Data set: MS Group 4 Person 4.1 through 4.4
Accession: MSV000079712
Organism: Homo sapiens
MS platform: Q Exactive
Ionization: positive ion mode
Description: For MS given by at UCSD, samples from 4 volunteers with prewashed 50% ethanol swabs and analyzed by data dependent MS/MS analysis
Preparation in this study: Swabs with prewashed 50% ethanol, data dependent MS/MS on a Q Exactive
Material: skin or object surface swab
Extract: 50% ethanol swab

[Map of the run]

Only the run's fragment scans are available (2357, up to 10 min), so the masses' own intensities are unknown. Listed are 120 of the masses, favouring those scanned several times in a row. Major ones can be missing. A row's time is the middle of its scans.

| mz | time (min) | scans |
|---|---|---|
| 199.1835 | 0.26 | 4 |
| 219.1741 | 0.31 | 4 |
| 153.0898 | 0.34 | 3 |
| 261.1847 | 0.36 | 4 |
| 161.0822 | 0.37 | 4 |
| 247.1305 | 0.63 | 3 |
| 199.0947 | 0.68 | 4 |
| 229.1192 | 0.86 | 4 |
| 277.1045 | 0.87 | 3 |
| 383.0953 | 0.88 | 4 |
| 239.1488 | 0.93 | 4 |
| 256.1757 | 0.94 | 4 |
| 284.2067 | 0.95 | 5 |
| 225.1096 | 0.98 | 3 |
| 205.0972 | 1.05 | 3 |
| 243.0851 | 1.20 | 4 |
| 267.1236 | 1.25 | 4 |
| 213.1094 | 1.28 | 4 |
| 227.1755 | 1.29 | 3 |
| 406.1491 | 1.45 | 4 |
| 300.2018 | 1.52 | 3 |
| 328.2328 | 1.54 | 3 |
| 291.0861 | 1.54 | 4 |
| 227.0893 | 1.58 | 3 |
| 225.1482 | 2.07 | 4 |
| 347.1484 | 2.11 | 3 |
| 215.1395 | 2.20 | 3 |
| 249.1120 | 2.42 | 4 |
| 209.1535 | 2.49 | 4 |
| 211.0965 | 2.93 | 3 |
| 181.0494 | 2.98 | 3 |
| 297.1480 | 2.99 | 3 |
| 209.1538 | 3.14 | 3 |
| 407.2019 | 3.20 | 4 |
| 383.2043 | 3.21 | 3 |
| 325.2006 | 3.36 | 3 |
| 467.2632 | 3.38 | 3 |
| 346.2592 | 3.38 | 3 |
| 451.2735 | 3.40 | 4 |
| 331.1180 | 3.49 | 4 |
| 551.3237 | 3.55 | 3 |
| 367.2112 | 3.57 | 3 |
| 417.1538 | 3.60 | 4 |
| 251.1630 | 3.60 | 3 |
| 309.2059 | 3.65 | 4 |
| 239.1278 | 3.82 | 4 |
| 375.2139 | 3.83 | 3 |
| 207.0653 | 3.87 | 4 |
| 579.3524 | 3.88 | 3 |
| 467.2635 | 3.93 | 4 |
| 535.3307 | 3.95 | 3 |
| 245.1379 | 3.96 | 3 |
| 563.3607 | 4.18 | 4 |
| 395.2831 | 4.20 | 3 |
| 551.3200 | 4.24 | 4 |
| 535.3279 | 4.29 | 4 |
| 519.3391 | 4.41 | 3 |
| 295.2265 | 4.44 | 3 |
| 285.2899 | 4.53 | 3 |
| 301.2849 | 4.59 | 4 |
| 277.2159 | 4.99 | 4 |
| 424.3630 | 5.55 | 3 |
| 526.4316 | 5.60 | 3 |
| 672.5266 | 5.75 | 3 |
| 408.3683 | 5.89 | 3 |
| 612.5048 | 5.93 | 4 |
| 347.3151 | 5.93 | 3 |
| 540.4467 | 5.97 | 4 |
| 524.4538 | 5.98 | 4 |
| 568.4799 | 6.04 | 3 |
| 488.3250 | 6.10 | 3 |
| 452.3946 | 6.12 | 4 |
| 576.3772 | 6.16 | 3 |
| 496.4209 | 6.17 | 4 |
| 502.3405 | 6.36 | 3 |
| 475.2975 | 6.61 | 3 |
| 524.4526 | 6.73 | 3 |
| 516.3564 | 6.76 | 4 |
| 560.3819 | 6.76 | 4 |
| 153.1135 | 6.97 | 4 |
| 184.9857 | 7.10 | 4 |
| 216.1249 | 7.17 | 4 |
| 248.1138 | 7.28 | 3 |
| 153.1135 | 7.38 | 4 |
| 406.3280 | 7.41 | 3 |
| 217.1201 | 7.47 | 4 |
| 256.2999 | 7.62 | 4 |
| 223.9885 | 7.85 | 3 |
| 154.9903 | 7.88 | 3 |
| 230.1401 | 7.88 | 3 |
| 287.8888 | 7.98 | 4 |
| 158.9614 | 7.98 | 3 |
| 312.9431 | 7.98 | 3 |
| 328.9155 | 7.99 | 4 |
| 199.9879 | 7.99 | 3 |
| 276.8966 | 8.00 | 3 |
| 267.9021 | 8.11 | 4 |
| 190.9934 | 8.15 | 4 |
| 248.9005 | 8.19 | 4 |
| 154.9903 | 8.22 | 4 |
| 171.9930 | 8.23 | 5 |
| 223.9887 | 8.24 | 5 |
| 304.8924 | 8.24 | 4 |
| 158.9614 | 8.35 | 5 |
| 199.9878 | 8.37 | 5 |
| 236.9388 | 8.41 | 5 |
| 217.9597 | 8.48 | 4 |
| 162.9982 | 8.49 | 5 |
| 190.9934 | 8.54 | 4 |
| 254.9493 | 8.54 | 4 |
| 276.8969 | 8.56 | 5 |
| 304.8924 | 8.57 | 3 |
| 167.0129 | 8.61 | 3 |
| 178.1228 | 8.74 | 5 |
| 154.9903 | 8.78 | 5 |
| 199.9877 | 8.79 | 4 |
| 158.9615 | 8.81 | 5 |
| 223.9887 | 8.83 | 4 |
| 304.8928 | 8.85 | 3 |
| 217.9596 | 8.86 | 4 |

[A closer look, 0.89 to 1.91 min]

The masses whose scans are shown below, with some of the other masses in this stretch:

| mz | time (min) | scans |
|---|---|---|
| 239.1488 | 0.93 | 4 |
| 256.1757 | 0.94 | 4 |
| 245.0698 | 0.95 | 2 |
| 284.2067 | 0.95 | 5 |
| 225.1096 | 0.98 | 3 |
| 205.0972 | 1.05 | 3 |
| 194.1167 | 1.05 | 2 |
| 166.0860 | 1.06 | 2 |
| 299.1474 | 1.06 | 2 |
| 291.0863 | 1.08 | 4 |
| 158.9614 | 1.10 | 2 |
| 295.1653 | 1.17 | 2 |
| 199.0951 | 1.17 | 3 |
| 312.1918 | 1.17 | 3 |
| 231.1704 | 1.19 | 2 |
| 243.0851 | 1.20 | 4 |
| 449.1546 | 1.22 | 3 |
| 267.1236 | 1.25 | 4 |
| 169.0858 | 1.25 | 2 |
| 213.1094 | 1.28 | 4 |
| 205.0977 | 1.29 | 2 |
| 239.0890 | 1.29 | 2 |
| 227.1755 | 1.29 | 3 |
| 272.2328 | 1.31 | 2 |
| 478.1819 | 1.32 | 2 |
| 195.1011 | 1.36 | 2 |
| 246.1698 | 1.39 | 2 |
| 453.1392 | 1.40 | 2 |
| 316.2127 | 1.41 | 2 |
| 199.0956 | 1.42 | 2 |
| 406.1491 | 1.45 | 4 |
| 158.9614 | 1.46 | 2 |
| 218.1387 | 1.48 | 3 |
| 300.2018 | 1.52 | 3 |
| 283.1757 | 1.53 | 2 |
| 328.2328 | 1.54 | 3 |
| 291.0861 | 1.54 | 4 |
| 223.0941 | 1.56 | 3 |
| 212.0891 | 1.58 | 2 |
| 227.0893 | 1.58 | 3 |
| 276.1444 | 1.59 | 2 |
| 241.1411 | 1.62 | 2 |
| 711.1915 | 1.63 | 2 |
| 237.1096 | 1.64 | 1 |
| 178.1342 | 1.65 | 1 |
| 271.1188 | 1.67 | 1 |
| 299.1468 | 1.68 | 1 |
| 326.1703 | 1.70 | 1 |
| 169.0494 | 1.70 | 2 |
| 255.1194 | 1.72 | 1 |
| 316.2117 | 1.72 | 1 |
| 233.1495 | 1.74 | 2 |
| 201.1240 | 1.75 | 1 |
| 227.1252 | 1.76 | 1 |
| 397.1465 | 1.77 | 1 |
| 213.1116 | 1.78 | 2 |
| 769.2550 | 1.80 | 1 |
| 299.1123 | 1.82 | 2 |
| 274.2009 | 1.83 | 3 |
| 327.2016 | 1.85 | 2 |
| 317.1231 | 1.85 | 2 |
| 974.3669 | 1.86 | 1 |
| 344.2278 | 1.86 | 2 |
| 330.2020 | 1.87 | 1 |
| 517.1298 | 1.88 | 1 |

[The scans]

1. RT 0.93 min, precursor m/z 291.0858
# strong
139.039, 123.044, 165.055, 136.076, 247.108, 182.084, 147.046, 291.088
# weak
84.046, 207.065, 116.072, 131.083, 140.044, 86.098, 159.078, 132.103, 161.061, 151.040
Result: Tentatively epicatechin, Oc1cc(O)c2c(c1)OC(c1ccc(O)c(O)c1)C(O)C2 (C15H14O6, [M+H]+). Confidence 0.59.
Structure candidates for C15H14O6 [M+H]+, most likely first: epicatechin, Oc1cc(O)c2c(c1)OC(c1ccc(O)c(O)c1)C(O)C2 59%; Oc1cc(O)c(CC2OC2c2ccc(O)c(O)c2)c(O)c1 3%; 2-(2,3-dihydroxyphenyl)-3,4-dihydro-2H-chromene-3,5,7-triol, Oc1cc(O)c2c(c1)OC(c1cccc(O)c1O)C(O)C2 3%; other 35%

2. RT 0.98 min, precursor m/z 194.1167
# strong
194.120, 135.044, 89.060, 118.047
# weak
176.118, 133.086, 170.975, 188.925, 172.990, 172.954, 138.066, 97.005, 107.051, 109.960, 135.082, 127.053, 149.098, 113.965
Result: Losses from the precursor: C3H9N to 135.044. Fragments with one fitting formula: 138.066 C6H8N3O+, 133.086 C6H13O3+, 89.060 C4H9O2+. Commonly read as 133.086 (polyethylene glycol unit), 89.060 (polyethylene glycol unit), though other structures fit.

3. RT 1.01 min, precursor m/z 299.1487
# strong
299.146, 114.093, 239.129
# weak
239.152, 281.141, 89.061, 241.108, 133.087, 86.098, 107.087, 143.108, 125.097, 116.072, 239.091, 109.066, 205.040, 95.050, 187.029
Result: Losses from the precursor: C2H4O2 to 239.129. Fragments with one fitting formula: 125.097 C8H13O+, 109.066 C7H9O+.

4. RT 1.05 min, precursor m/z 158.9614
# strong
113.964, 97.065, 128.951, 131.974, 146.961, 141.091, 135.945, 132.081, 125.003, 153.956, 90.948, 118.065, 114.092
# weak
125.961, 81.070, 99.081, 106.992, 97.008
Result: Reads as salt cluster ion. Confidence 0.97.

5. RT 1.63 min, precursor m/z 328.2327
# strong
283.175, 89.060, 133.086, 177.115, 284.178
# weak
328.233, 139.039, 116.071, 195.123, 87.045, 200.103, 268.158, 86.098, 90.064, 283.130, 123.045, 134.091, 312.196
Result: Losses from the precursor: C2H7N to 283.175. Best ion formula, uncertain: C14H34NO7+. Confidence 0.90.

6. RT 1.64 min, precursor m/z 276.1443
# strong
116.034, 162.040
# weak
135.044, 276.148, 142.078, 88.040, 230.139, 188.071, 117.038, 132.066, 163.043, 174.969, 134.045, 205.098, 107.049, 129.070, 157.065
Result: Best ion formula, uncertain: C12H22NO6+. Confidence 0.69.

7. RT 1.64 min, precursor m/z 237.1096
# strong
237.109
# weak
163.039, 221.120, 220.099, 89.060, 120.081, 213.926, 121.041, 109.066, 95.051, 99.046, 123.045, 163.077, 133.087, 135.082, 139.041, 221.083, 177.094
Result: Fragments with one fitting formula: 120.081 C8H10N+, 89.060 C4H9O2+. Commonly read as 120.081 (phenylalanine immonium), 89.060 (polyethylene glycol unit), though other structures fit.

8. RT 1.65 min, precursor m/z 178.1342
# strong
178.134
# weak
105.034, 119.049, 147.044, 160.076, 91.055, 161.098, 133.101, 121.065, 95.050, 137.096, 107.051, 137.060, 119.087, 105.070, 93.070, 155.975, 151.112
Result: Best ion formula, uncertain: C10H16N3+. This spectrum alone may not be enough to confirm it.

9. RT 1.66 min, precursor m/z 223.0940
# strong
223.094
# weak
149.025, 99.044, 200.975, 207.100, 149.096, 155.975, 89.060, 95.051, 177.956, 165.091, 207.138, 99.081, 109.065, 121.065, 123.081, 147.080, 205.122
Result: Ion C10H16NaO4+, likely [M+Na]+ of C10H16O4; structure open.

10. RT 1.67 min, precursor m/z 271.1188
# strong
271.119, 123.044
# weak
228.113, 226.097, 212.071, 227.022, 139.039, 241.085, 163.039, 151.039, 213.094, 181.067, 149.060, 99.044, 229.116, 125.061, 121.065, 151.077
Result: Losses from the precursor: HNCO to 228.113, CH3NO to 226.097. Fragments with one fitting formula: 123.044 C7H7O2+, 121.065 C8H9O+, 99.044 C5H7O2+. Formula candidates: C14H15N4O2+, score 0.60. The first would be C14H14N4O2 as [M+H]+.

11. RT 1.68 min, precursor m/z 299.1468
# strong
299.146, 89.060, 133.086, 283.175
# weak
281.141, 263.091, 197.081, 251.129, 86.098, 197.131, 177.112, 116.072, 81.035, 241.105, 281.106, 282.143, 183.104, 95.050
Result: Fragments with one fitting formula: 95.050 C6H7O+, 89.060 C4H9O2+. Commonly read as 89.060 (polyethylene glycol unit), though other structures fit.

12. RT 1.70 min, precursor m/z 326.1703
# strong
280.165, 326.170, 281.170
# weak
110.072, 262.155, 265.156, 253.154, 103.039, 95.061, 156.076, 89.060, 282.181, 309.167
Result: Losses from the precursor: CH2O2 to 280.165. Ion C15H24N3O5+, likely [M+H]+ of C15H23N3O5; structure open. Confidence 0.82.
Structure candidates for C15H23N3O5 [M+H]+, most likely first: O=C(O)CCCCCCCC(=O)NC(Cc1cnc[nH]1)C(=O)O (in silico) 20%; other 80%

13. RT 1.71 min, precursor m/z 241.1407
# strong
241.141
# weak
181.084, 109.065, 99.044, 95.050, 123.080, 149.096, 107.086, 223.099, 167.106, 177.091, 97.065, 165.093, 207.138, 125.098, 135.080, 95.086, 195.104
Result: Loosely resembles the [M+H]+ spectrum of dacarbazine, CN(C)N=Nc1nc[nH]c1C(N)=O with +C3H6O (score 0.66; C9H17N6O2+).

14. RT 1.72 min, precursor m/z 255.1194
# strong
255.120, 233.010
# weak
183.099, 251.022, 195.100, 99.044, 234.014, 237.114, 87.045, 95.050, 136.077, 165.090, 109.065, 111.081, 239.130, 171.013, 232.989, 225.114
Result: Best ion formula, uncertain: C11H20NaO5+. This ion alone may not settle the call.

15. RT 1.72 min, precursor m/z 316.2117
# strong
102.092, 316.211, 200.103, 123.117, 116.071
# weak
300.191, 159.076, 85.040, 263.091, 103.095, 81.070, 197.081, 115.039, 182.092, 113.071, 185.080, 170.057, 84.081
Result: Ion C16H30NO5+, likely [M+H]+ of C16H29NO5; structure open. Confidence 0.85.
Structure candidates for C16H29NO5 [M+H]+, most likely first: COC(=O)CCC(=O)OCCN1C(C)(C)CC(O)CC1(C)C 13%; other 87%

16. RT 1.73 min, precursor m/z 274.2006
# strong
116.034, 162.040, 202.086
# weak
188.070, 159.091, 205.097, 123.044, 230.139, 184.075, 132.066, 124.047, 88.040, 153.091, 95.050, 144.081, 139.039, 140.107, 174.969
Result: Best ion formula, uncertain: C14H28NO4+. This scan alone may not settle the call. Much of the strong signal is not assigned to this ion.

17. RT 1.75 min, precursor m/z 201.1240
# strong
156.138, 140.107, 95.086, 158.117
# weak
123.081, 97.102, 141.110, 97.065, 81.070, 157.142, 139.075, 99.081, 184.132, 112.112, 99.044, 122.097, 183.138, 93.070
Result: Losses from the precursor: HNCO to 158.117. Best ion formula, uncertain: C9H17N2O3+. This spectrum alone may not be enough to confirm it. Confidence 0.60.

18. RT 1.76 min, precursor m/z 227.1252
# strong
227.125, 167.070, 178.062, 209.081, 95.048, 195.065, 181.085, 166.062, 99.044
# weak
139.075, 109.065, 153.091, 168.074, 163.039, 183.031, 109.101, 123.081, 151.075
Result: Unassigned.

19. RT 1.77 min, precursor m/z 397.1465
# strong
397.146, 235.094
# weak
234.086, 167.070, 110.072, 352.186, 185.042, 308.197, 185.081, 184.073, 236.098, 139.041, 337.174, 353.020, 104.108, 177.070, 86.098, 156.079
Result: Losses from the precursor: C6H10O5 to 235.094. Ion C17H26NaO9+, likely [M+Na]+ of C17H26O9; structure open. Confidence 0.77.

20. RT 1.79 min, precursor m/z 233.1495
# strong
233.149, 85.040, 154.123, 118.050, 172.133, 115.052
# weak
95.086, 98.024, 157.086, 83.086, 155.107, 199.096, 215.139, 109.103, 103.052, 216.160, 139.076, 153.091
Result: Losses from the precursor: H2O to 215.139. Ion C10H21N2O4+, likely [M+H]+ of C10H20N2O4; structure open. Confidence 0.79.

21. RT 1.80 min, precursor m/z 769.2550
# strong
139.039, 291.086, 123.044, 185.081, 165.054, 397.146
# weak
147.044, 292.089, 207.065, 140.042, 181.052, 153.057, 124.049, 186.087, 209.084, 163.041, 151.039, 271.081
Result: Best ion formula, uncertain: C35H45O19+. Confidence 0.67.

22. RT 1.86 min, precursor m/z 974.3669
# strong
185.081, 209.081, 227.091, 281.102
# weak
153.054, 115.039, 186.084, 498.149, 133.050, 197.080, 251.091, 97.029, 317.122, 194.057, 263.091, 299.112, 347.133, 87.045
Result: Best ion formula, uncertain: C40H64NO26+. Confidence 0.67.

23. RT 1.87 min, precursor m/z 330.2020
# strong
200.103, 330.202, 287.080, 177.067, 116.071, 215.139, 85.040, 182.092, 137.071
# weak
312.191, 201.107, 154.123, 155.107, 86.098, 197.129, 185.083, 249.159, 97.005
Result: Losses from the precursor: H2O to 312.191. Best ion formula, uncertain: C15H28N3O5+. This scan alone may not settle the call. Confidence 0.64.

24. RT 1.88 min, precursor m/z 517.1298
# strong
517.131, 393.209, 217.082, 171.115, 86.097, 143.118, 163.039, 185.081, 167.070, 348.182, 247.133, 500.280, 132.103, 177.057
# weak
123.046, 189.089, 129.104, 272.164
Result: Fragments with one fitting formula: 143.118 C7H15N2O+, 86.097 C5H12N+. Commonly read as 86.097 (leucine or isoleucine immonium), though other structures fit.

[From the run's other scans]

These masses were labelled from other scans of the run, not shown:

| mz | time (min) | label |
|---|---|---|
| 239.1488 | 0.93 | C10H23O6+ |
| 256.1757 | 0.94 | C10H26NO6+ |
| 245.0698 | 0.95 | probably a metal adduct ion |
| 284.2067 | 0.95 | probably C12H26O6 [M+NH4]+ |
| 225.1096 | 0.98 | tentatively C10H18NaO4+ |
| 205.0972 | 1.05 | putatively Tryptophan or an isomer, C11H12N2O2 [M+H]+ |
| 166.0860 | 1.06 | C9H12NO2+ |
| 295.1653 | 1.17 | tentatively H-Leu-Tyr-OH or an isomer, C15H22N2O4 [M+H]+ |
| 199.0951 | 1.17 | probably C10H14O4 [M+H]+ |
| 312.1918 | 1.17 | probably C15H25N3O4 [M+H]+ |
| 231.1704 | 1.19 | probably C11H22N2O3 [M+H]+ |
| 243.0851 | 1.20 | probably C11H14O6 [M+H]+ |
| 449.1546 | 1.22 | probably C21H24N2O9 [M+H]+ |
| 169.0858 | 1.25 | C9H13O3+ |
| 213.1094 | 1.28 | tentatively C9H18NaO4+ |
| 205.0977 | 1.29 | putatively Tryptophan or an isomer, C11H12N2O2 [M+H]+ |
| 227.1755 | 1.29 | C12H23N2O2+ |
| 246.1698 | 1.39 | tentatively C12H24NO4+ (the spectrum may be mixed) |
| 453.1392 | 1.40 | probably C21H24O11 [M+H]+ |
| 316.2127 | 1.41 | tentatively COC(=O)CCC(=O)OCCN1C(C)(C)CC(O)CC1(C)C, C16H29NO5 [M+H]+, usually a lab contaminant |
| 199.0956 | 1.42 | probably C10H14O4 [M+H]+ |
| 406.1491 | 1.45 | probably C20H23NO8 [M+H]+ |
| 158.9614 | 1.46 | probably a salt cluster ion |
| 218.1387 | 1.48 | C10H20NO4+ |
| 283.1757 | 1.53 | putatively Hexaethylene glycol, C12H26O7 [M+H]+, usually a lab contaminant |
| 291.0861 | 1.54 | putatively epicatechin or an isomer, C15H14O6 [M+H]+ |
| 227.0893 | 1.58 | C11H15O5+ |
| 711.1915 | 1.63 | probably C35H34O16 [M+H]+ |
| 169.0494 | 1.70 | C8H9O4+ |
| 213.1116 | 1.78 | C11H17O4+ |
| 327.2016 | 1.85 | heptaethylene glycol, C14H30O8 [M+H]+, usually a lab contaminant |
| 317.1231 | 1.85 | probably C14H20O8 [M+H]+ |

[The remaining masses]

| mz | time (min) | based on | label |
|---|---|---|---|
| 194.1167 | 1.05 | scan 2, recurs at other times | unknown (perhaps background, or a peak's tail) |
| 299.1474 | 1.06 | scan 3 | unknown |
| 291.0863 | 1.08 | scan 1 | tentatively epicatechin, C15H14O6 [M+H]+ |
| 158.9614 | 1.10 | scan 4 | probably a salt cluster ion |
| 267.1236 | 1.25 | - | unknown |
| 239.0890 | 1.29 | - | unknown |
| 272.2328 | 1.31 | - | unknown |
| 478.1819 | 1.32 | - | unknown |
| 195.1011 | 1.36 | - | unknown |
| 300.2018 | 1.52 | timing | probably [M+NH4]+ of the molecule that gives 283.1757 (putatively Hexaethylene glycol), usually a lab contaminant |
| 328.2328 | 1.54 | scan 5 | tentatively C14H34NO7+, in a PEG-type series, so probably a contaminant |
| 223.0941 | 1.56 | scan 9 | probably C10H16O4 [M+Na]+ |
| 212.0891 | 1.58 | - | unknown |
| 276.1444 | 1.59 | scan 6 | tentatively C12H22NO6+ |
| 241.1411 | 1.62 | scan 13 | unknown |
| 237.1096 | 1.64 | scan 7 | unknown |
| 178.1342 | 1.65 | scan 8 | tentatively C10H16N3+ |
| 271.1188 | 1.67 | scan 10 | unknown |
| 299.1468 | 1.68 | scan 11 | unknown |
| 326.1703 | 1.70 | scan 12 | probably C15H23N3O5 [M+H]+ |
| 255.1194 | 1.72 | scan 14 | tentatively C11H20NaO5+ |
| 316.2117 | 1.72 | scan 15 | probably C16H29NO5 [M+H]+ |
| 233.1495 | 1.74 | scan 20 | probably C10H20N2O4 [M+H]+ |
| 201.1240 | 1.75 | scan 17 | tentatively C9H17N2O3+ |
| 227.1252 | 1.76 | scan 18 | unknown |
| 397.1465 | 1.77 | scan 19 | probably C17H26O9 [M+Na]+ |
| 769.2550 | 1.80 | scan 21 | tentatively C35H45O19+ |
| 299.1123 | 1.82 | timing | probably [M+H-H2O]+ of the molecule that gives 317.1231 (C14H20O8) |
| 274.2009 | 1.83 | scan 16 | tentatively C14H28NO4+ (the spectrum may be mixed) |
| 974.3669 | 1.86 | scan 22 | tentatively C40H64NO26+ |
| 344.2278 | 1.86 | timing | probably [M+NH4]+ of the molecule that gives 327.2016 (heptaethylene glycol), usually a lab contaminant |
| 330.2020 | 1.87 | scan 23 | tentatively C15H28N3O5+ |
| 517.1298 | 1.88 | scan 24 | unknown |

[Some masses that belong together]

- At 1.53 min, 2 masses probably come from one molecule, putatively Hexaethylene glycol (C12H26O7), usually a lab contaminant: 283.1757 [M+H]+ and 300.2018 [M+NH4]+.
- At 1.85 min, 2 masses probably come from one molecule, heptaethylene glycol (C14H30O8), usually a lab contaminant: 327.2016 [M+H]+ and 344.2278 [M+NH4]+.
- At 1.85 min, 2 masses probably come from one molecule, C14H20O8: 317.1231 [M+H]+ and 299.1123 [M+H-H2O]+.